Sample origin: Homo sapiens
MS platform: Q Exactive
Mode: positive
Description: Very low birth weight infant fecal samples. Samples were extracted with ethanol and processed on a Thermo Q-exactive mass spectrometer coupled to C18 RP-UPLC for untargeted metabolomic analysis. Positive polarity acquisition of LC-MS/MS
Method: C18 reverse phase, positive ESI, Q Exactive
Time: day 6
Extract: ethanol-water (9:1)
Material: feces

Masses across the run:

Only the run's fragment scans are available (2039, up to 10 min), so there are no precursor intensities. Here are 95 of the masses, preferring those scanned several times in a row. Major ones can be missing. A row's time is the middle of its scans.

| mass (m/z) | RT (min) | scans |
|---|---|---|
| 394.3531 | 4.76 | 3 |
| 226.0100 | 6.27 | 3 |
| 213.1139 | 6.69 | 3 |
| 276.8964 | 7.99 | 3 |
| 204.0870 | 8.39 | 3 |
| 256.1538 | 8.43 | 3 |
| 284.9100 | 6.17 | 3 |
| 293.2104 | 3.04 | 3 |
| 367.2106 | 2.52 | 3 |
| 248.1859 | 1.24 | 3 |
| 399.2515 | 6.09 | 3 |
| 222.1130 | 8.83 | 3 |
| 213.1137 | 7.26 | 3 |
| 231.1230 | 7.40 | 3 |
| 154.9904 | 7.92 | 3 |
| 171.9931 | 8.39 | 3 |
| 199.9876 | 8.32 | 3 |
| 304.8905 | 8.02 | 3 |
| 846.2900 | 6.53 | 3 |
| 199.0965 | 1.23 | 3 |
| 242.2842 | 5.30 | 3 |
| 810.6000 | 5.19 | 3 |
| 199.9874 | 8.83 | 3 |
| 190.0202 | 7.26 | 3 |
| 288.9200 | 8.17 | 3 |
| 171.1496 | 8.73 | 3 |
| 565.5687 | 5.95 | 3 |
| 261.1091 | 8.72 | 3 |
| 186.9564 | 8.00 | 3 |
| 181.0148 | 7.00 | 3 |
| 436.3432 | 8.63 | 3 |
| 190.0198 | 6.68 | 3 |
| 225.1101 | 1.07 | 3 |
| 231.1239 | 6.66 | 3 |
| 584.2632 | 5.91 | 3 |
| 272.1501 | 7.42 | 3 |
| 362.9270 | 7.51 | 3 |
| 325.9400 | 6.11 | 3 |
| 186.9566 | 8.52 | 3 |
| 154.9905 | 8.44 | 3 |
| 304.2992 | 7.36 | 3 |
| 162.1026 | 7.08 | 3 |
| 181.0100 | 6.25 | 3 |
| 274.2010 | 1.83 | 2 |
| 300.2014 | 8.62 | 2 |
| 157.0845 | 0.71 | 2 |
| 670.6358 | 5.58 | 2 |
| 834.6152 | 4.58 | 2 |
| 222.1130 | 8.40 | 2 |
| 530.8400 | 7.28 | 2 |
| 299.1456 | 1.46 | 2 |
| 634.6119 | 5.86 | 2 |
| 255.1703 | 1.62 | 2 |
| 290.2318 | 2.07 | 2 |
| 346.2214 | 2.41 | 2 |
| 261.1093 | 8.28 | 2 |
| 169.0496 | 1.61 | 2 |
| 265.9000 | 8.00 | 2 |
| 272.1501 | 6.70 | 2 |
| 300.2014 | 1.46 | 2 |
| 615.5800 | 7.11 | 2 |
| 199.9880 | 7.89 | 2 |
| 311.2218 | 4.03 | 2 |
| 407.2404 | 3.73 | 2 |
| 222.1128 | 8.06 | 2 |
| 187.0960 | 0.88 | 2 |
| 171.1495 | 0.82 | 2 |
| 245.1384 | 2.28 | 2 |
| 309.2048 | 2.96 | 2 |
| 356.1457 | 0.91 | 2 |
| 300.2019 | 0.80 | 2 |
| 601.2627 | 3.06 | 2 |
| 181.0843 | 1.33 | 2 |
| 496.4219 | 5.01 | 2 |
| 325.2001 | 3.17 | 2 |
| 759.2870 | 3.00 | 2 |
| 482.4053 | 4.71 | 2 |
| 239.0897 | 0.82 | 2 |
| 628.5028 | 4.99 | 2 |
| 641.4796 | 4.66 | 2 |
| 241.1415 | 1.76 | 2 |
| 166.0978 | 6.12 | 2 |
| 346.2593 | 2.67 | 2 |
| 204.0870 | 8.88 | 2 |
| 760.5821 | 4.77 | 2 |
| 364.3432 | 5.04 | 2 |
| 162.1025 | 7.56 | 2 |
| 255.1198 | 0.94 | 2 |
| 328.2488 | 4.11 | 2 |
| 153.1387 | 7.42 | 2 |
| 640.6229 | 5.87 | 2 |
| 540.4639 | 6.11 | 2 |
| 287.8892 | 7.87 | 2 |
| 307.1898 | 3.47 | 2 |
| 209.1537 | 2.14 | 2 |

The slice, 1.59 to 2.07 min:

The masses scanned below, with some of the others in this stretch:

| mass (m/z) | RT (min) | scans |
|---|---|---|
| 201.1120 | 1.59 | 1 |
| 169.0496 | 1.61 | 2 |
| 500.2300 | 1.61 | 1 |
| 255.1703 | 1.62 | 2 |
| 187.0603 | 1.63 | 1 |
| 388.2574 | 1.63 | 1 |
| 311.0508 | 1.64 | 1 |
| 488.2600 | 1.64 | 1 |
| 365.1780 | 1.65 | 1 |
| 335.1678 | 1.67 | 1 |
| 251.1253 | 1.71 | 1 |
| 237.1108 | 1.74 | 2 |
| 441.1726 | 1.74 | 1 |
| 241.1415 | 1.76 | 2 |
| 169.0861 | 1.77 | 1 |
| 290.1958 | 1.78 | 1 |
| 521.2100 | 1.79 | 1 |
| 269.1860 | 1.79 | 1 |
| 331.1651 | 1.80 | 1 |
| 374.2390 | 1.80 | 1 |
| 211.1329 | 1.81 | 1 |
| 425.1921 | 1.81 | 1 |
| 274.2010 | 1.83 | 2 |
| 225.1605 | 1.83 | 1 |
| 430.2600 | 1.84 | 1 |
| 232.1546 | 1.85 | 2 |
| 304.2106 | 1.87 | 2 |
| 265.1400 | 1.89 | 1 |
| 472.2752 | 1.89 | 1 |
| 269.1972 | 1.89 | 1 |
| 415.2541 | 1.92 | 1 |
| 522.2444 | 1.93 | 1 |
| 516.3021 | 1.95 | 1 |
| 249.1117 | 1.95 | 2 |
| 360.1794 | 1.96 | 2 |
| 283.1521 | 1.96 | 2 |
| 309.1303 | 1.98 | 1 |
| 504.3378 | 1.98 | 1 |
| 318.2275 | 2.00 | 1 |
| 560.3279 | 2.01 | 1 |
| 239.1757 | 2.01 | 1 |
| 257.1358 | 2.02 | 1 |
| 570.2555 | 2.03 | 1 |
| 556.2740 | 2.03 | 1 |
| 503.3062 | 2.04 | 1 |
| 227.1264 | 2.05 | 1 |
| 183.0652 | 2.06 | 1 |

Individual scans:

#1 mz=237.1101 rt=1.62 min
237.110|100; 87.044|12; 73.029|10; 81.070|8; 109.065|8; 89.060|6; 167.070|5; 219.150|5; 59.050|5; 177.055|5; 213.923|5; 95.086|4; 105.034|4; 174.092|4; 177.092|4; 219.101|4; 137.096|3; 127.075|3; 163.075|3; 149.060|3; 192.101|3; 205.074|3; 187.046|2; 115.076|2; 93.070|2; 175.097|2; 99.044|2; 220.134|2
Small ions: 115.076 C6H11O2+, 95.086 C7H11+, 93.070 C7H9+, 89.060 C4H9O2+, 87.044 C4H7O2+, 81.070 C6H9+, 73.029 C3H5O2+, 59.050 C3H7O+. No confident formula. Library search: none.

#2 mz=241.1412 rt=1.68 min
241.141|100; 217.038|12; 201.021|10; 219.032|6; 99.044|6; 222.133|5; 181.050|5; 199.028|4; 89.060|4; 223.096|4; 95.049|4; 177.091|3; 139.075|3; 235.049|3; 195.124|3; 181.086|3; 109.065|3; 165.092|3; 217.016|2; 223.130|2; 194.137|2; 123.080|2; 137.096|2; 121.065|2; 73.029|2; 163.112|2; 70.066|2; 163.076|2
Losses from the precursor: H2O to 223.130. Small ions: 89.060 C4H9O2+, 73.029 C3H5O2+, 70.066 C4H8N+. No confident formula. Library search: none.

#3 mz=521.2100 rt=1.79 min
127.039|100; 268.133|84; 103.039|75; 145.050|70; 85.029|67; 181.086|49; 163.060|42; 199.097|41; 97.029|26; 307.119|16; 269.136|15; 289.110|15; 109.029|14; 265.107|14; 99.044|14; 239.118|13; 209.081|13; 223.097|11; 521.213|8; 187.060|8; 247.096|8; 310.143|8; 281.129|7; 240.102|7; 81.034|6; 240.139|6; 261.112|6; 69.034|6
Small ions: 109.029 C6H5O2+, 103.039 C4H7O3+, 85.029 C4H5O2+, 69.034 C4H5O+. Formula candidates: C29H33N2O5S+ 0.09. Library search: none.

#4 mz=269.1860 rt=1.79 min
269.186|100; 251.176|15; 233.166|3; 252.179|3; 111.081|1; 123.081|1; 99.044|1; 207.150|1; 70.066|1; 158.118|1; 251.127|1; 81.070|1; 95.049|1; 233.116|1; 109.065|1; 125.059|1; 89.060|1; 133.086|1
C14H25N2O3+; most likely C14H24N2O3 as [M+H]+. No structure assigned. Confidence 0.95.
Assigned peaks:
269.186 precursor
251.176 C14H23N2O2+ (H2O lost)
233.166 C14H21N2O+ (2 H2O lost)
207.150 C12H19N2O+ (C2H6O2 lost)
158.118 C8H16NO2+
123.081 C8H11O+
111.081 C7H11O+
109.065 C7H9O+
99.044 C5H7O2+
95.049 C6H7O+
81.070 C6H9+
70.066 C4H8N+

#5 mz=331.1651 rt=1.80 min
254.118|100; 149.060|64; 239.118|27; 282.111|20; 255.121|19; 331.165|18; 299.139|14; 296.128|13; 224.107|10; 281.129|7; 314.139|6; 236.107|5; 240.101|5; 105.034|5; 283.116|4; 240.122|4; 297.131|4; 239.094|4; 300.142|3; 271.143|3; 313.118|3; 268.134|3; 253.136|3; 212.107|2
Composition C18H23N2O4+; not identified further. Confidence 0.97.
Assigned peaks:
331.165 precursor
314.139 C18H20NO4+ (NH3 lost)
299.139 C17H19N2O3+ (CH4O lost)
296.128 C18H18NO3+ (H2O + NH3 lost)
282.111 C17H16NO3+
281.129 C17H17N2O2+
254.118 C16H16NO2+ (C2H7NO2 lost)
240.101 C15H14NO2+ (C3H9NO2 lost)
239.118 C15H15N2O+ (C3H8O3 lost)
236.107 C16H14NO+
224.107 C15H14NO+
149.060 C9H9O2+
105.034 C7H5O+

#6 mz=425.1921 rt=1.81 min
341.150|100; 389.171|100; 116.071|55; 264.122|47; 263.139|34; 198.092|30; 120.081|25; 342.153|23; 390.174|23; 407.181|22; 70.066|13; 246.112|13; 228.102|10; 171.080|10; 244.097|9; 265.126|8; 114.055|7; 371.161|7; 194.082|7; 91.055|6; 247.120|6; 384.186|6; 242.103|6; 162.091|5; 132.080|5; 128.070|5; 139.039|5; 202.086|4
C20H29N2O8+; most likely C20H28N2O8 as [M+H]+. No structure assigned. Confidence 0.94. Class: Carboxylic acids and derivatives.
Structure candidates for C20H28N2O8 [M+H]+, most likely first:
0.13 O=C(CNC(Cc1ccccc1)C(=O)N1CCCC1C(=O)O)C(O)C(O)C(O)CO (in silico)
0.04 O=C(O)C1CCCN1C(=O)C(Cc1ccccc1)NCC1(O)OC(CO)C(O)C1O (in silico)
0.83 something else
Assigned peaks:
407.181 C20H27N2O7+ (H2O lost)
389.171 C20H25N2O6+ (2 H2O lost)
371.161 C20H23N2O5+ (3 H2O lost)
341.150 C19H21N2O4+
264.122 C14H18NO4+
263.139 C14H19N2O3+
246.112 C14H16NO3+
244.097 C14H14NO3+
242.103 C11H16NO5+
228.102 C14H14NO2+
202.086 C12H12NO2+
198.092 C13H12NO+
194.082 C10H12NO3+
171.080 C12H11O+
162.091 C10H12NO+
139.039 C7H7O3+
132.080 C9H10N+
128.070 C6H10NO2+
120.081 C8H10N+
116.071 C5H10NO2+
114.055 C5H8NO2+
91.055 C7H7+
70.066 C4H8N+

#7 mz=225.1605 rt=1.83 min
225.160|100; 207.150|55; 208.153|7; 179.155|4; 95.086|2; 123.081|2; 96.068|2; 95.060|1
C12H21N2O2+; most likely C12H20N2O2 as [M+H]+. No structure assigned. Confidence 0.96.
Structure candidates for C12H20N2O2 [M+H]+, most likely first:
0.16 8-(1-methylimidazol-2-yl)octanoic acid, Cn1ccnc1CCCCCCCC(=O)O
0.84 something else
Assigned peaks:
225.160 precursor
207.150 C12H19N2O+ (H2O lost)
179.155 C11H19N2+ (CH2O2 lost)
95.086 C7H11+

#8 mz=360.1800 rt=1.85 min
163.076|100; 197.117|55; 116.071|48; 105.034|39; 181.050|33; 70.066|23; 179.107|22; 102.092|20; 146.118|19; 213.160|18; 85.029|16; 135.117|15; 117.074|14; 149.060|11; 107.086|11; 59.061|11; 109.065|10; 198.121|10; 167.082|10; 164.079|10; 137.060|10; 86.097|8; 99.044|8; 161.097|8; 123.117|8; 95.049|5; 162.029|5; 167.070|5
Tentative composition C20H26NO5+. Confidence 0.65.
Assigned peaks:
197.117 C11H17O3+
181.050 C9H9O4+
179.107 C11H15O2+
167.070 C9H11O3+
163.076 C10H11O2+
161.097 C11H13O+
149.060 C9H9O2+
146.118 C7H16NO2+
137.060 C8H9O2+
135.117 C10H15+
123.117 C9H15+
116.071 C5H10NO2+
109.065 C7H9O+
107.086 C8H11+
105.034 C7H5O+
102.092 C5H12NO+
99.044 C5H7O2+
95.049 C6H7O+
86.097 C5H12N+
85.029 C4H5O2+
70.066 C4H8N+

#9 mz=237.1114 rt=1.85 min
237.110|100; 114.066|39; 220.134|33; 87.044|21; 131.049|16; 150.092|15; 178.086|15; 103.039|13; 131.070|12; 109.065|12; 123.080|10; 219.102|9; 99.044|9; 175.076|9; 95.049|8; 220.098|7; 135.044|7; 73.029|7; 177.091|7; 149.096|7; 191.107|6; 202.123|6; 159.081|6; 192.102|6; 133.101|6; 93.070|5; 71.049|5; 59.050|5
Losses from the precursor: H2O to 219.102, CH2O2 to 191.107, C2H4O2 to 177.091. Small ions: 133.101 C10H13+, 103.039 C4H7O3+, 93.070 C7H9+, 87.044 C4H7O2+, 73.029 C3H5O2+, 71.049 C4H7O+, 59.050 C3H7O+. No confident formula. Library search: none.

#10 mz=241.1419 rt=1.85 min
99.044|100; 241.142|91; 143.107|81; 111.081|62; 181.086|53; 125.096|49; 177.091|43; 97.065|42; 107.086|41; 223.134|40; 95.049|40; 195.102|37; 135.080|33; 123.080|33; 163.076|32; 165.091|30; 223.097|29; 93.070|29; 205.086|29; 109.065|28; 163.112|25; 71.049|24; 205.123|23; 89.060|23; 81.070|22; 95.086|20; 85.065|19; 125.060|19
Small ions: 107.086 C8H11+, 95.086 C7H11+, 93.070 C7H9+, 89.060 C4H9O2+, 81.070 C6H9+, 71.049 C4H7O+. No confident formula. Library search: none.

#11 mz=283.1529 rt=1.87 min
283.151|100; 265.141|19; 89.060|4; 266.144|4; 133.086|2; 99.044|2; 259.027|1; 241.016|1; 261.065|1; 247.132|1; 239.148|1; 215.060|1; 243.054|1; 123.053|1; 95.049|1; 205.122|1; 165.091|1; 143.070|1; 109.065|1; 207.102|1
Small ions: 89.060 C4H9O2+. Formula candidates: C13H24NaO5+ 0.20. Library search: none.

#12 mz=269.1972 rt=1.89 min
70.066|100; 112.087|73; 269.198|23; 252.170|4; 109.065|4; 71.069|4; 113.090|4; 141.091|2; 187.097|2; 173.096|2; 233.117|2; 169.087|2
Tentative composition C13H25N4O2+. Confidence 0.71.
Assigned peaks:
269.198 precursor
112.087 C5H10N3+
70.066 C4H8N+

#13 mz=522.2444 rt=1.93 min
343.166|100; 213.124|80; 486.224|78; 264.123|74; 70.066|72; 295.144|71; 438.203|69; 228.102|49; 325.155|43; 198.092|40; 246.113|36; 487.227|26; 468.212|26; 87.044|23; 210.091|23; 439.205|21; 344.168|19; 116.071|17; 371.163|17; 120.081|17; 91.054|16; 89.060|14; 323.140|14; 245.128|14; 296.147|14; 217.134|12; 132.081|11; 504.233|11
C25H36N3O9+; most likely C25H35N3O9 as [M+H]+. No structure assigned. Confidence 0.92. Class: Carboxylic acids and derivatives.
Structure candidates for C25H35N3O9 [M+H]+, most likely first:
0.14 O=C(CNC(Cc1ccccc1)C(=O)N1CCCC1C(=O)N1CCCC1C(=O)O)C(O)C(O)C(O)CO (in silico)
0.04 O=C(O)C1CCCN1C(=O)C1CCCN1C(=O)C(Cc1ccccc1)NCC1(O)OC(CO)C(O)C1O (in silico)
0.82 something else
Assigned peaks:
504.233 C25H34N3O8+ (H2O lost)
486.224 C25H32N3O7+ (2 H2O lost)
468.212 C25H30N3O6+ (3 H2O lost)
438.203 C24H28N3O5+
343.166 C19H23N2O4+
325.155 C19H21N2O3+
295.144 C18H19N2O2+
264.123 C14H18NO4+
246.113 C14H16NO3+
245.128 C14H17N2O2+
228.102 C14H14NO2+
217.134 C13H17N2O+
213.124 C10H17N2O3+
210.091 C14H12NO+
198.092 C13H12NO+
132.081 C9H10N+
120.081 C8H10N+
116.071 C5H10NO2+
91.054 C7H7+
89.060 C4H9O2+
87.044 C4H7O2+
70.066 C4H8N+

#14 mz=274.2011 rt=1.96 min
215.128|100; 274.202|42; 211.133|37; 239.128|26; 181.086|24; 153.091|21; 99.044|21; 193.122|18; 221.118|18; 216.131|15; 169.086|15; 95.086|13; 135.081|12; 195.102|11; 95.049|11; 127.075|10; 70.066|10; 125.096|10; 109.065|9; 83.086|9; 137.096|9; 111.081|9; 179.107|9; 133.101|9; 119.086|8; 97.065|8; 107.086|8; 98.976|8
C14H28NO4+; most likely C14H28NO4 as [M]+. No structure assigned. Confidence 0.82.
Structure candidates for C14H28NO4 [M]+, most likely first:
0.11 2-(8-carboxyoctanoyloxy)ethyl-trimethylazanium, C[N+](C)(C)CCOC(=O)CCCCCCCC(=O)O (in silico)
0.89 something else
Assigned peaks:
274.202 precursor
215.128 C11H19O4+ (C3H9N lost)
211.133 C12H19O3+
193.122 C12H17O2+
179.107 C11H15O2+
137.096 C9H13O+
135.081 C9H11O+
133.101 C10H13+
127.075 C7H11O2+
125.096 C8H13O+
119.086 C9H11+
111.081 C7H11O+
109.065 C7H9O+
107.086 C8H11+
99.044 C5H7O2+
97.065 C6H9O+
95.086 C7H11+
95.049 C6H7O+
83.086 C6H11+
70.066 C4H8N+

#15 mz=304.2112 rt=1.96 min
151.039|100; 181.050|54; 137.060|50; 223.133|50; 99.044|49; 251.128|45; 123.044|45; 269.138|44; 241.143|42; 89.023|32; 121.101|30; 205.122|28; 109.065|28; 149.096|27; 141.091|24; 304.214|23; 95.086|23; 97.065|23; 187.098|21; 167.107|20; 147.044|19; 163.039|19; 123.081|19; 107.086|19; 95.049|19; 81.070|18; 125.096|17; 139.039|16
Tentative composition C15H30NO5+. This ion alone may not settle the call. Confidence 0.56.
Assigned peaks:
304.214 precursor
241.143 C13H21O4+
223.133 C13H19O3+
205.122 C13H17O2+
187.098 C9H15O4+
167.107 C10H15O2+
151.039 C8H7O3+
149.096 C10H13O+
147.044 C9H7O2+
141.091 C8H13O2+
139.039 C7H7O3+
137.060 C8H9O2+
125.096 C8H13O+
123.081 C8H11O+
123.044 C7H7O2+
121.101 C9H13+
109.065 C7H9O+
107.086 C8H11+
99.044 C5H7O2+
97.065 C6H9O+
95.086 C7H11+
95.049 C6H7O+
89.023 C3H5O3+
81.070 C6H9+

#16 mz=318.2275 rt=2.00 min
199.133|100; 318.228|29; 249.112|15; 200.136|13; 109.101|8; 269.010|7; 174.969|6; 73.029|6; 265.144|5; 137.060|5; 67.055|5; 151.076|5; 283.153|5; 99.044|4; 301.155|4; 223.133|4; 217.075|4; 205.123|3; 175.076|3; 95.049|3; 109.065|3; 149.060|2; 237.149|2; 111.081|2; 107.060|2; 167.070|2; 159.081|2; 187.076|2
Small ions: 109.101 C8H13+, 73.029 C3H5O2+. Formula candidates: C16H32NO5+ 0.11. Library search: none.

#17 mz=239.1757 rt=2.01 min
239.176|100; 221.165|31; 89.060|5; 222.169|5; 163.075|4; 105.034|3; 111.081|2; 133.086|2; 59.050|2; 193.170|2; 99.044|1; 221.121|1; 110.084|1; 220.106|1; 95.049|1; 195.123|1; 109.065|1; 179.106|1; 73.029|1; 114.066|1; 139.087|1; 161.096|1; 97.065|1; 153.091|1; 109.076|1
Composition C13H23N2O2+; not identified further. Confidence 0.98.
Assigned peaks:
239.176 precursor
221.165 C13H21N2O+ (H2O lost)
193.170 C12H21N2+ (CH2O2 lost)
111.081 C7H11O+
105.034 C7H5O+
59.050 C3H7O+

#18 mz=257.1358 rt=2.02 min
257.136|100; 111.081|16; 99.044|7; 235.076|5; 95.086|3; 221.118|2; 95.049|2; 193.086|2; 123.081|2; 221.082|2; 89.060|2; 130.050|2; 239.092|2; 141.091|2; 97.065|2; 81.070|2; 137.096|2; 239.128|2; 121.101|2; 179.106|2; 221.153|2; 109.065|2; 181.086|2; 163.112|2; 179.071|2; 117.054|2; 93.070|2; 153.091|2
C11H22NaO5+; most likely C11H22O5 as [M+Na]+. No structure assigned. This ion alone may not settle the call. Confidence 0.92.
Assigned peaks:
257.136 precursor
179.106 C11H15O2+
163.112 C11H15O+
153.091 C9H13O2+
141.091 C8H13O2+
137.096 C9H13O+
123.081 C8H11O+
121.101 C9H13+
117.054 C5H9O3+
111.081 C7H11O+
109.065 C7H9O+
99.044 C5H7O2+
97.065 C6H9O+
95.086 C7H11+
95.049 C6H7O+
93.070 C7H9+
89.060 C4H9O2+
81.070 C6H9+

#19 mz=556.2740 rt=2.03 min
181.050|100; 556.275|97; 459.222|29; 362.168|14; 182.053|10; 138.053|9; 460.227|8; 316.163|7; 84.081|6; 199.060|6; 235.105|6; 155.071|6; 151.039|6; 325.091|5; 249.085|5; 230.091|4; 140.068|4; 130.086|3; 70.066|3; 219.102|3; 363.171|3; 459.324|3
C26H39N5NaO7+; most likely C26H39N5O7 as [M+Na]+. No structure assigned. Confidence 0.86. Class: Polypeptides. This scan alone may not settle the call.
Structure candidates for C26H39N5O7 [M+Na]+, most likely first:
0.07 CCC(C)C(NC(=O)C1CCCN1C(=O)C1CCC(=O)N1)C(=O)N1CCCC1C(=O)N1CCCC1C(=O)O (in silico)
0.03 CC(C)CC(NC(=O)C1CCCN1C(=O)C1CCC(=O)N1)C(=O)N1CCCC1C(=O)N1CCCC1C(=O)O (in silico)
0.90 something else
Assigned peaks:
556.275 precursor
325.091 C14H14N4NaO4+
230.091 C10H13N3NaO2+
155.071 C8H11O3+
151.039 C8H7O3+
140.068 C5H11NNaO2+
138.053 C5H9NNaO2+
84.081 C5H10N+

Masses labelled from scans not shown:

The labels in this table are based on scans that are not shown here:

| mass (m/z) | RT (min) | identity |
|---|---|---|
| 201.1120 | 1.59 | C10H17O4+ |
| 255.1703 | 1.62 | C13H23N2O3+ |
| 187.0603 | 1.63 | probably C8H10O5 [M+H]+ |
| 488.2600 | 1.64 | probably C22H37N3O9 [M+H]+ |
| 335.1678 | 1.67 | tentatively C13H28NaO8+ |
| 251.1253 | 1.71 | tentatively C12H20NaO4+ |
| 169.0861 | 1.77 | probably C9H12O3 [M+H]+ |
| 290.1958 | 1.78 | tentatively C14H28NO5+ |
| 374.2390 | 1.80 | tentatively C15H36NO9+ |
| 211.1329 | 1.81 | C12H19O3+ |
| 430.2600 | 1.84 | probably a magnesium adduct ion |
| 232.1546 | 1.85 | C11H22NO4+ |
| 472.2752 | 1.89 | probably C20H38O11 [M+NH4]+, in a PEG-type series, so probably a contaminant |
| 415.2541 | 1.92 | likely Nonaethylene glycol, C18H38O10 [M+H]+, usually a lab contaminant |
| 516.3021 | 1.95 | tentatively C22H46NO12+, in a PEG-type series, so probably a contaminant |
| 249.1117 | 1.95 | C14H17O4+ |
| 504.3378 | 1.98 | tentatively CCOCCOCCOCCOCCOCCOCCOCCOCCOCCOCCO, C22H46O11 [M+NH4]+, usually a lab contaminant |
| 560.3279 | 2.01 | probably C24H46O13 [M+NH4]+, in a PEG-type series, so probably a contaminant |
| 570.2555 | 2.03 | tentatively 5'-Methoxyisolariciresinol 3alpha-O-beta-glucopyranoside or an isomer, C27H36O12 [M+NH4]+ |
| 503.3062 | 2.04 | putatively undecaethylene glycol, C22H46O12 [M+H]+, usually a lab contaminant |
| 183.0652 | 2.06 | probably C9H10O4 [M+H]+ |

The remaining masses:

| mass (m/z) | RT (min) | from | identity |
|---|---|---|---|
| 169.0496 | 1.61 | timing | probably [M+H-H2O]+ of the molecule that gives 187.0603 (C8H10O5) |
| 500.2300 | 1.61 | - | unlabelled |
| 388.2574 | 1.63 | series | probably an ethoxylated polymer, in a series 44.026 Da apart in neutral mass |
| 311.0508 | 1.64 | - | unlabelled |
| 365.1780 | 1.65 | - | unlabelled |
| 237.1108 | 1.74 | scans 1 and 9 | unlabelled |
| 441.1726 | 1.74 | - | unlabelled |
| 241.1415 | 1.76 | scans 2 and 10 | unlabelled |
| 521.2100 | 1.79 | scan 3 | unlabelled |
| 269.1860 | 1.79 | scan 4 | probably C14H24N2O3 [M+H]+ |
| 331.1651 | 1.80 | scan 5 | C18H23N2O4+ |
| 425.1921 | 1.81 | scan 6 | probably C20H28N2O8 [M+H]+ |
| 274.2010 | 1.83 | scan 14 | probably C14H28NO4 [M]+ |
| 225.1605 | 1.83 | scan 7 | probably C12H20N2O2 [M+H]+ |
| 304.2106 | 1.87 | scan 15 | tentatively C15H30NO5+ |
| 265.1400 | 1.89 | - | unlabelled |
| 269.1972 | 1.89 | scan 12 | tentatively C13H25N4O2+ |
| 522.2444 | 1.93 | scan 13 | probably C25H35N3O9 [M+H]+ |
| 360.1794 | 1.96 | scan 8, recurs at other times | tentatively C20H26NO5+ (perhaps background, or a peak's tail) |
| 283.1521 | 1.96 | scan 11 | unlabelled |
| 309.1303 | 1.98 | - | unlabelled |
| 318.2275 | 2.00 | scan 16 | unlabelled |
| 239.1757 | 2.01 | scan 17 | C13H23N2O2+ |
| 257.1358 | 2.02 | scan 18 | probably C11H22O5 [M+Na]+ |
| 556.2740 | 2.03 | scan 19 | probably C26H39N5O7 [M+Na]+ |
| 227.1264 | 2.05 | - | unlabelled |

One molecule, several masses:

- At 1.63 min, 2 masses probably come from one molecule, C8H10O5: 187.0603 [M+H]+ and 169.0496 [M+H-H2O]+.